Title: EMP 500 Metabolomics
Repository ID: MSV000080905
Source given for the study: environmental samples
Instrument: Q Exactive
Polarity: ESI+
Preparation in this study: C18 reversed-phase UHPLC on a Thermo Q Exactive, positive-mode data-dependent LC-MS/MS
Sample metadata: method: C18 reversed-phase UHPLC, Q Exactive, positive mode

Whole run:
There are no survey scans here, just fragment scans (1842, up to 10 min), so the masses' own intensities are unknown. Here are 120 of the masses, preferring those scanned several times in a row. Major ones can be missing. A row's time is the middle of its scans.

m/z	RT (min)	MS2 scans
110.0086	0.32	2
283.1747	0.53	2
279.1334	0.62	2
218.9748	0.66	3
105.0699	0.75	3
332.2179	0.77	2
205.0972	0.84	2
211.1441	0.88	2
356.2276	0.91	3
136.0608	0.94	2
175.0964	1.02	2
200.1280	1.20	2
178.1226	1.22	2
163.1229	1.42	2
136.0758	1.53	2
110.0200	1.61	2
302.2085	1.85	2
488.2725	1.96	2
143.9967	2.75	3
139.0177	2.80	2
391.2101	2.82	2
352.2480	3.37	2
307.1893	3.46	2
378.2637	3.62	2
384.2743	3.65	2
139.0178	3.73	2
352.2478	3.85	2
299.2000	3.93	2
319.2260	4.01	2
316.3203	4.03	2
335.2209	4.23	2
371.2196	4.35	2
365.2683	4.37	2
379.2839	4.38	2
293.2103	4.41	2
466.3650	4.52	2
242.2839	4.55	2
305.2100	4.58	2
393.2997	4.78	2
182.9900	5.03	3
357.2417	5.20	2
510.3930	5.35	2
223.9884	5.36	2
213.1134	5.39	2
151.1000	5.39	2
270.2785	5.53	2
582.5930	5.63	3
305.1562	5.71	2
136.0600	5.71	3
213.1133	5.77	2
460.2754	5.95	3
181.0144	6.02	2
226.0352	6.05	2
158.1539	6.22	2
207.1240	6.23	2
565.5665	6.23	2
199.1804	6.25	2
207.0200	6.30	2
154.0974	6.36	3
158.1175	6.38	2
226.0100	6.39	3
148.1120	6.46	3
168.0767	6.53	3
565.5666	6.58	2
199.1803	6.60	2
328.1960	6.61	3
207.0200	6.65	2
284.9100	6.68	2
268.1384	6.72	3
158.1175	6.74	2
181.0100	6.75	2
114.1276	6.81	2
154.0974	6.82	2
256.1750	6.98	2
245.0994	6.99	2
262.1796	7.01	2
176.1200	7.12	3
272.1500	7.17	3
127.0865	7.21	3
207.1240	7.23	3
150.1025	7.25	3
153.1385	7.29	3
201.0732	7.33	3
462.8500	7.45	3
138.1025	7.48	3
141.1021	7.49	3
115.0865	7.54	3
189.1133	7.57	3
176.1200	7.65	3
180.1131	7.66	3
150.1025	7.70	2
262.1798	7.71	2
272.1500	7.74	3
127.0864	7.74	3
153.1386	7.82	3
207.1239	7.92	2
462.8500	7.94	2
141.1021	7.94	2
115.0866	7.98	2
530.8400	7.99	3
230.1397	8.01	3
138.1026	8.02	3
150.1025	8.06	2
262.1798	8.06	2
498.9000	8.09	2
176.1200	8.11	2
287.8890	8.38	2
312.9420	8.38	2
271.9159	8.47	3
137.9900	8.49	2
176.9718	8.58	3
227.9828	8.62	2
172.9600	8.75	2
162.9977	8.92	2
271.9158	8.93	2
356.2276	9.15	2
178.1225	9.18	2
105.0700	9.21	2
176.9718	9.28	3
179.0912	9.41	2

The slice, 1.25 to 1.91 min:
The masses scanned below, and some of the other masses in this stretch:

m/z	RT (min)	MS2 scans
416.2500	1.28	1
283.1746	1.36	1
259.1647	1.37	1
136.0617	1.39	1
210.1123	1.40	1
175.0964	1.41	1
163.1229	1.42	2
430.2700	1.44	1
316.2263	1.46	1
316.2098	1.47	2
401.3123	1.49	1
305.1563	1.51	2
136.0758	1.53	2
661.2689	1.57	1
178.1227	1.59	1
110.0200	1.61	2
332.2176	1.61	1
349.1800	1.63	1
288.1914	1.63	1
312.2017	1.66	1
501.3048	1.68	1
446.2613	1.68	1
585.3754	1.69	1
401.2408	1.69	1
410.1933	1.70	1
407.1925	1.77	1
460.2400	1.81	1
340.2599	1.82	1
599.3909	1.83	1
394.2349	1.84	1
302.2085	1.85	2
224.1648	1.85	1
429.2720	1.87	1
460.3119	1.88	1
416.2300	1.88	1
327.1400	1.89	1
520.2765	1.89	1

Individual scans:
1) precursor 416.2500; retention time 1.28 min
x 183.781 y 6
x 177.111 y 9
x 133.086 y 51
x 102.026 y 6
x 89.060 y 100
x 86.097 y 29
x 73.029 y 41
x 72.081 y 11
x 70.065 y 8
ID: Composition C17H38NO10+; not identified further. Estimated probability 0.90. Class: Carboxylic acids and derivatives.
Annotated peaks: 73.029 C3H5O2+; 89.060 C4H9O2+; 133.086 C6H13O3+; 177.111 C8H17O4+

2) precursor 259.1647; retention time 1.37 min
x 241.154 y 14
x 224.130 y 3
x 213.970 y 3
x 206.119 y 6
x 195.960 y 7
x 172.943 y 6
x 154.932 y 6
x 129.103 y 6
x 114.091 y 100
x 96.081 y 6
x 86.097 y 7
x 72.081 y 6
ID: Ion C12H23N2O4+, likely [M+H]+ of C12H22N2O4; structure open. Estimated probability 0.94.
Annotated peaks: 72.081 C4H10N+ loss of C8H13NO4; 86.097 C5H12N+ loss of C7H11NO4; 96.081 C6H10N+ loss of C6H13NO4; 114.091 C6H12NO+ loss of C6H11NO3; 129.103 C6H13N2O+ loss of C6H10O3; 206.119 C12H16NO2+ loss of 2 H2O + NH3; 241.154 C12H21N2O3+ loss of H2O
Structure candidates for C12H22N2O4 [M+H]+, most likely first: NC(=O)CCCCCNC(=O)CCCCC(=O)O (in silico) (15%); none of these (85%)

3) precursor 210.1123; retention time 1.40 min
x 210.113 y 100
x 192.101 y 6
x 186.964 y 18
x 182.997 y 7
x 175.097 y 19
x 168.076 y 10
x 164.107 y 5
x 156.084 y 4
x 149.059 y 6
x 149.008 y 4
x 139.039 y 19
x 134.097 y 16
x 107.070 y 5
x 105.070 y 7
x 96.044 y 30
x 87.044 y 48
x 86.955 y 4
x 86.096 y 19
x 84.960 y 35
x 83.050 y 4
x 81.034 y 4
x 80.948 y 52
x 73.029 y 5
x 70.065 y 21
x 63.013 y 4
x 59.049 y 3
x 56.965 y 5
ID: Ion C11H16NO3+, likely [M+H]+ of C11H15NO3; structure open. Estimated probability 0.82.
Annotated peaks: 59.049 C3H7O+ loss of C8H9NO2; 70.065 C4H8N+ loss of C7H8O3; 73.029 C3H5O2+ loss of C8H11NO; 81.034 C5H5O+ loss of C6H11NO2; 83.050 C5H7O+ loss of C6H9NO2; 86.096 C5H12N+ loss of C6H4O3; 87.044 C4H7O2+ loss of C7H9NO; 96.044 C5H6NO+ loss of C6H10O2; 105.070 C8H9+ loss of C3H7NO3; 107.070 C4H11O3+ loss of C7H5N; 134.097 C9H12N+ loss of C2H4O3; 139.039 C7H7O3+ loss of C4H9N; 149.059 C9H9O2+ loss of C2H7NO; 164.107 C10H14NO+ loss of CH2O2; 192.101 C11H14NO2+ loss of H2O; 210.113 precursor

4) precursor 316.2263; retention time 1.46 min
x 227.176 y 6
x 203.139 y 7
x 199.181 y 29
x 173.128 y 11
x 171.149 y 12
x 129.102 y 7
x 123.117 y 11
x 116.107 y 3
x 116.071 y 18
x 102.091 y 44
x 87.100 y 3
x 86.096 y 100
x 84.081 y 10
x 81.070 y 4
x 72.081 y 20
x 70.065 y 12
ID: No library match. Formula candidates: C20H30NO2+, score 0.46. Small ions: 123.117 C9H15+, 116.071 C5H10NO2+, 86.096 C5H12N+, 84.081 C5H10N+, 72.081 C4H10N+, 70.065 C4H8N+.

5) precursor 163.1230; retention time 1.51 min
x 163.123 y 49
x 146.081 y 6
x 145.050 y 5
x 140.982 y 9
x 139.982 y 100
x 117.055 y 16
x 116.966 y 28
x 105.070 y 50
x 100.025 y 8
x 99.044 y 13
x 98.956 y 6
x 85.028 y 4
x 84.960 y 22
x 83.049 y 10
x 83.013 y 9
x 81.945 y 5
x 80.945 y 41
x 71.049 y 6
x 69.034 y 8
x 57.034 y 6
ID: Tentative composition C10H15N2+. A better scan would help confirm this. Some main peaks are unassigned, so the spectrum may be mixed.

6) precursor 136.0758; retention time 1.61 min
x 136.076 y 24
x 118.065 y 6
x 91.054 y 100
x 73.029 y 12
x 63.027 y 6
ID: Composition C8H10NO+; not identified further. Estimated probability 1.00.
Annotated peaks: 91.054 C7H7+ loss of CH3NO; 118.065 C8H8N+ loss of H2O; 136.076 precursor

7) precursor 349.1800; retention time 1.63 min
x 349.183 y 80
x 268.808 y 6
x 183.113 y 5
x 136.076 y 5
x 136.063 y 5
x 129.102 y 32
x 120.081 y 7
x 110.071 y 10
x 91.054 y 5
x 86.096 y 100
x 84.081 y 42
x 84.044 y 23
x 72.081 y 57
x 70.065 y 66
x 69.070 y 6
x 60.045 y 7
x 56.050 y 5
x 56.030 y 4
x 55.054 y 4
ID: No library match. Formula: undetermined. Small ions: 120.081 C8H10N+, 110.071 C5H8N3+, 91.054 C7H7+, 86.096 C5H12N+, 84.081 C5H10N+, 84.044 C4H6NO+, 72.081 C4H10N+, 70.065 C4H8N+, 69.070 C5H9+, 60.045 C2H6NO+, 56.050 C3H6N+.

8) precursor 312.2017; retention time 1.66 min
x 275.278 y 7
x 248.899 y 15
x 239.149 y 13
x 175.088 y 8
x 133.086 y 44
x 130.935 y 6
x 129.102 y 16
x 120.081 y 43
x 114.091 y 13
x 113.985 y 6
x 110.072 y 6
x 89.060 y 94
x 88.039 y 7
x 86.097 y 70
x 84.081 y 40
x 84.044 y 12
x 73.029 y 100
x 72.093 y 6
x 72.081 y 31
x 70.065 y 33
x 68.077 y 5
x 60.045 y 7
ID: Composition C13H30NO7+; not identified further. A better scan would help confirm this. Estimated probability 0.96.
Annotated peaks: 73.029 C3H5O2+; 89.060 C4H9O2+; 133.086 C6H13O3+ loss of C7H17NO4; 239.149 C10H23O6+ loss of C3H7NO

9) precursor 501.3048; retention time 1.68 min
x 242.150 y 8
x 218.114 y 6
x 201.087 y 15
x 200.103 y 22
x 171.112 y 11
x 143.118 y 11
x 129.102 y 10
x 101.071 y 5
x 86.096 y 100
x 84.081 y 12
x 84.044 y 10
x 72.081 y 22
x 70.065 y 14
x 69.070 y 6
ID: Tentative composition C22H41N6O7+. Estimated probability 0.73. Class: Carboxylic acids and derivatives.
Annotated peaks: 69.070 C5H9+; 70.065 C4H8N+; 72.081 C4H10N+; 84.044 C4H6NO+; 84.081 C5H10N+; 86.096 C5H12N+; 101.071 C4H9N2O+; 129.102 C6H13N2O+; 143.118 C7H15N2O+; 171.112 C8H15N2O2+; 200.103 C8H14N3O3+; 201.087 C8H13N2O4+; 218.114 C8H16N3O4+; 242.150 C11H20N3O3+

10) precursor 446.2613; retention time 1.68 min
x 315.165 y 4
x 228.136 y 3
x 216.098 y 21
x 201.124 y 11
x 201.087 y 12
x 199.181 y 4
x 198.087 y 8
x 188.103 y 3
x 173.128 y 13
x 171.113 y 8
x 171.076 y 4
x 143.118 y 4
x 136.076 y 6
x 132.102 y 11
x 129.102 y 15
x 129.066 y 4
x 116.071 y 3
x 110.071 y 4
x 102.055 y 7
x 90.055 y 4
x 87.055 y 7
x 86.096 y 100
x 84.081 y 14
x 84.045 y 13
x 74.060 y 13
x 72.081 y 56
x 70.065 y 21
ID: Tentative composition C19H36N5O7+. Estimated probability 0.84.
Annotated peaks: 70.065 C4H8N+; 72.081 C4H10N+; 74.060 C3H8NO+; 84.045 C4H6NO+; 84.081 C5H10N+; 86.096 C5H12N+; 87.055 C3H7N2O+; 102.055 C4H8NO2+; 110.071 C5H8N3+; 129.066 C5H9N2O2+; 129.102 C6H13N2O+; 132.102 C6H14NO2+; 136.076 C8H10NO+; 171.076 C7H11N2O3+; 171.113 C8H15N2O2+; 173.128 C8H17N2O2+; 198.087 C8H12N3O3+; 201.087 C8H13N2O4+; 201.124 C9H17N2O3+; 216.098 C8H14N3O4+

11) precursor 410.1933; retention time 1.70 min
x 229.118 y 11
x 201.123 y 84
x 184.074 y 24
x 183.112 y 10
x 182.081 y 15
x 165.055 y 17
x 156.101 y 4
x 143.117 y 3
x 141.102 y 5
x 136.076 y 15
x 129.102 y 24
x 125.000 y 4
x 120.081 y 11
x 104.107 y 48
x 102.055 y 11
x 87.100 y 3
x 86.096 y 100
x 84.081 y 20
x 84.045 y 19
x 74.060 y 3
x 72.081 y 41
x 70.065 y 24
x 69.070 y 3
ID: [M+H]+ of C19H27N3O7; a weak lead is Asp-Ile-Tyr, CCC(C)C(NC(=O)C(N)CC(=O)O)C(=O)NC(Cc1ccc(O)cc1)C(=O)O or something close to it. Estimated probability 0.52. Class: Polypeptides.
Annotated peaks: 70.065 C4H8N+; 72.081 C4H10N+; 84.045 C4H6NO+; 84.081 C5H10N+; 86.096 C5H12N+; 102.055 C4H8NO2+; 104.107 C5H14NO+; 120.081 C8H10N+; 129.102 C6H13N2O+; 136.076 C8H10NO+; 141.102 C7H13N2O+; 165.055 C9H9O3+; 182.081 C9H12NO3+; 183.112 C9H15N2O2+; 201.123 C9H17N2O3+; 229.118 C10H17N2O4+ loss of C9H11NO3
Structure candidates for C19H27N3O7 [M+H]+, most likely first: Asp-Ile-Tyr, CCC(C)C(NC(=O)C(N)CC(=O)O)C(=O)NC(Cc1ccc(O)cc1)C(=O)O (32%); Asp-Leu-Tyr, CC(C)CC(NC(=O)C(N)CC(=O)O)C(=O)NC(Cc1ccc(O)cc1)C(=O)O (8%); none of these (60%)

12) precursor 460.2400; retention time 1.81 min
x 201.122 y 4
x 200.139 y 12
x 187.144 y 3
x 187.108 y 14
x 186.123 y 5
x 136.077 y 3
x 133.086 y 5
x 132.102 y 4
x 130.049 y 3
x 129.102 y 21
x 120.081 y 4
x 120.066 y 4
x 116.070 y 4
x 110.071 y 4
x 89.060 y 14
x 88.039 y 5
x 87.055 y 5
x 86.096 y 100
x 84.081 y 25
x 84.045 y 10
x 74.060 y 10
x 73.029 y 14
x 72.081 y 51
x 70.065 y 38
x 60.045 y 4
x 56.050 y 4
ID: Composition C19H34N5O8+; not identified further. Estimated probability 0.96. Class: Polypeptides. A better scan would help confirm this.
Annotated peaks: 56.050 C3H6N+; 70.065 C4H8N+; 72.081 C4H10N+; 73.029 C3H5O2+; 74.060 C3H8NO+; 84.045 C4H6NO+; 84.081 C5H10N+; 86.096 C5H12N+; 87.055 C3H7N2O+; 88.039 C3H6NO2+; 89.060 C4H9O2+; 110.071 C5H8N3+; 120.066 C4H10NO3+; 129.102 C6H13N2O+; 133.086 C6H13O3+; 186.123 C8H16N3O2+; 187.108 C8H15N2O3+; 200.139 C9H18N3O2+

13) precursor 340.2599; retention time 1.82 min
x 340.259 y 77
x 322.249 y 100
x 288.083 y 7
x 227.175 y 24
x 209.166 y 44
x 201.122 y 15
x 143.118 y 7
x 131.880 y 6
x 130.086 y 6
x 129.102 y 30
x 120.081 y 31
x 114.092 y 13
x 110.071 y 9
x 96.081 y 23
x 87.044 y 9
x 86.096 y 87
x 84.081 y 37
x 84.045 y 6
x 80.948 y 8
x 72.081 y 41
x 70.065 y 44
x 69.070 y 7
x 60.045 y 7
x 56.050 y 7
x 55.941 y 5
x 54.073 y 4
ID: Tentative composition C18H34N3O3+. Estimated probability 0.87.
Annotated peaks: 56.050 C3H6N+; 60.045 C2H6NO+; 69.070 C5H9+; 70.065 C4H8N+; 72.081 C4H10N+; 84.045 C4H6NO+; 84.081 C5H10N+; 86.096 C5H12N+; 87.044 C4H7O2+; 96.081 C6H10N+; 110.071 C5H8N3+; 114.092 C6H12NO+; 120.081 C8H10N+; 129.102 C6H13N2O+; 130.086 C6H12NO2+; 143.118 C7H15N2O+ loss of C11H19NO2; 201.122 C9H17N2O3+ loss of C9H17N; 227.175 C12H23N2O2+ loss of C6H11NO; 322.249 C18H32N3O2+ loss of H2O; 340.259 precursor
Structure candidates for C18H33N3O3 [M+H]+, most likely first: O=C1CCCCCNC(=O)CCCCCNC(=O)CCCCCN1 (38%); none of these (62%)

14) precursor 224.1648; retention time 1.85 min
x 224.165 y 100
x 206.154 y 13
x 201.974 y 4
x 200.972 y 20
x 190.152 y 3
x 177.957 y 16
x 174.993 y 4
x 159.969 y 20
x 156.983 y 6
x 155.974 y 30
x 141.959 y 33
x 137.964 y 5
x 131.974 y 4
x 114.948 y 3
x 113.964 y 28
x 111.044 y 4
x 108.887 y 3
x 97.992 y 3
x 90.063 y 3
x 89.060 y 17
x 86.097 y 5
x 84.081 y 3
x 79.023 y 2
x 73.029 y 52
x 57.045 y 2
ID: Tentative composition C13H22NO2+.

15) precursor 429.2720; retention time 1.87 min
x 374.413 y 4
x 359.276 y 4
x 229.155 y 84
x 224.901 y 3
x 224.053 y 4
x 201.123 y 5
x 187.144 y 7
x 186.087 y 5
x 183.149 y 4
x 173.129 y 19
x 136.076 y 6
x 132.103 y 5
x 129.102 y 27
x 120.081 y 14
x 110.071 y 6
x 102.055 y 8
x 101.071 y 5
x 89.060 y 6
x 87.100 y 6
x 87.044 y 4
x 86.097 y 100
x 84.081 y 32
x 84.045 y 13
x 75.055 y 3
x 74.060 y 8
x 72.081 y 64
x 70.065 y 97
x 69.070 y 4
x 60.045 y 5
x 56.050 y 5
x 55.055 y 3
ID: Ion C20H37N4O6+, likely [M+H]+ of C20H36N4O6; structure open. Estimated probability 0.97.
Annotated peaks: 56.050 C3H6N+; 60.045 C2H6NO+; 70.065 C4H8N+; 72.081 C4H10N+; 74.060 C3H8NO+; 84.045 C4H6NO+; 84.081 C5H10N+; 86.097 C5H12N+; 87.044 C4H7O2+; 89.060 C4H9O2+; 101.071 C4H9N2O+; 102.055 C4H8NO2+; 110.071 C5H8N3+; 120.081 C8H10N+; 129.102 C6H13N2O+; 132.103 C6H14NO2+; 136.076 C8H10NO+; 173.129 C8H17N2O2+; 183.149 C10H19N2O+; 186.087 C7H12N3O3+; 187.144 C9H19N2O2+; 201.123 C9H17N2O3+; 229.155 C11H21N2O3+
Structure candidates for C20H36N4O6 [M+H]+, most likely first: CCC(C)C(NC(=O)C1CCCN1C(=O)C(NC(=O)C(N)C(C)O)C(C)C)C(=O)O (in silico) (9%); CC(C)CC(NC(=O)C1CCCN1C(=O)C(NC(=O)C(N)C(C)O)C(C)C)C(=O)O (in silico) (3%); none of these (88%)

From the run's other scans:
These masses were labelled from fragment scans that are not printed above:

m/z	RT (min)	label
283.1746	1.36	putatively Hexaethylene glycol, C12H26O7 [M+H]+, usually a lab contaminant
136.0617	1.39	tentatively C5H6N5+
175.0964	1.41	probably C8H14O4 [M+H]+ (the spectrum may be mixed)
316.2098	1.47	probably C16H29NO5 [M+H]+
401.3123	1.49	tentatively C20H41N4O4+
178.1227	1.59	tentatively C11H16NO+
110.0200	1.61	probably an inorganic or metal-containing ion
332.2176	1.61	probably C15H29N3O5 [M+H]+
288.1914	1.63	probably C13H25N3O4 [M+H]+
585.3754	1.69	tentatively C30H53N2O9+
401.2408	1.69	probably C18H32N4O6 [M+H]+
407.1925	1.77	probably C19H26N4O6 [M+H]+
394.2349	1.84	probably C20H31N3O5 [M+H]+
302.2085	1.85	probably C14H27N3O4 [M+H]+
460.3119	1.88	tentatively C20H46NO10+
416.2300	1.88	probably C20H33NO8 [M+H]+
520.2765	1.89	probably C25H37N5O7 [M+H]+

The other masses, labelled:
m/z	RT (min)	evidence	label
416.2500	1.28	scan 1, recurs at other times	C17H38NO10+ (perhaps background, or a peak's tail)
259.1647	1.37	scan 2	probably C12H22N2O4 [M+H]+
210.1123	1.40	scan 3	probably C11H15NO3 [M+H]+
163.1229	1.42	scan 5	tentatively C10H15N2+ (the spectrum may be mixed)
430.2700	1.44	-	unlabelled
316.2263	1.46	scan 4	unlabelled
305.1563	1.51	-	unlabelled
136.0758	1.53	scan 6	C8H10NO+
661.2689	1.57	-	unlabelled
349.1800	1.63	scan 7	unlabelled
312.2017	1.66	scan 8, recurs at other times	probably C13H30NO7+ (perhaps background, or a peak's tail)
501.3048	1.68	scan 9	tentatively C22H41N6O7+
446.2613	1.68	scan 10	tentatively C19H36N5O7+
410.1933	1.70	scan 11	tentatively Asp-Ile-Tyr or an isomer, C19H27N3O7 [M+H]+
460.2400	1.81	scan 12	probably C19H34N5O8+
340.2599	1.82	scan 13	tentatively C18H34N3O3+
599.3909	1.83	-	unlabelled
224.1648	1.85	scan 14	tentatively C13H22NO2+
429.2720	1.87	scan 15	probably C20H36N4O6 [M+H]+
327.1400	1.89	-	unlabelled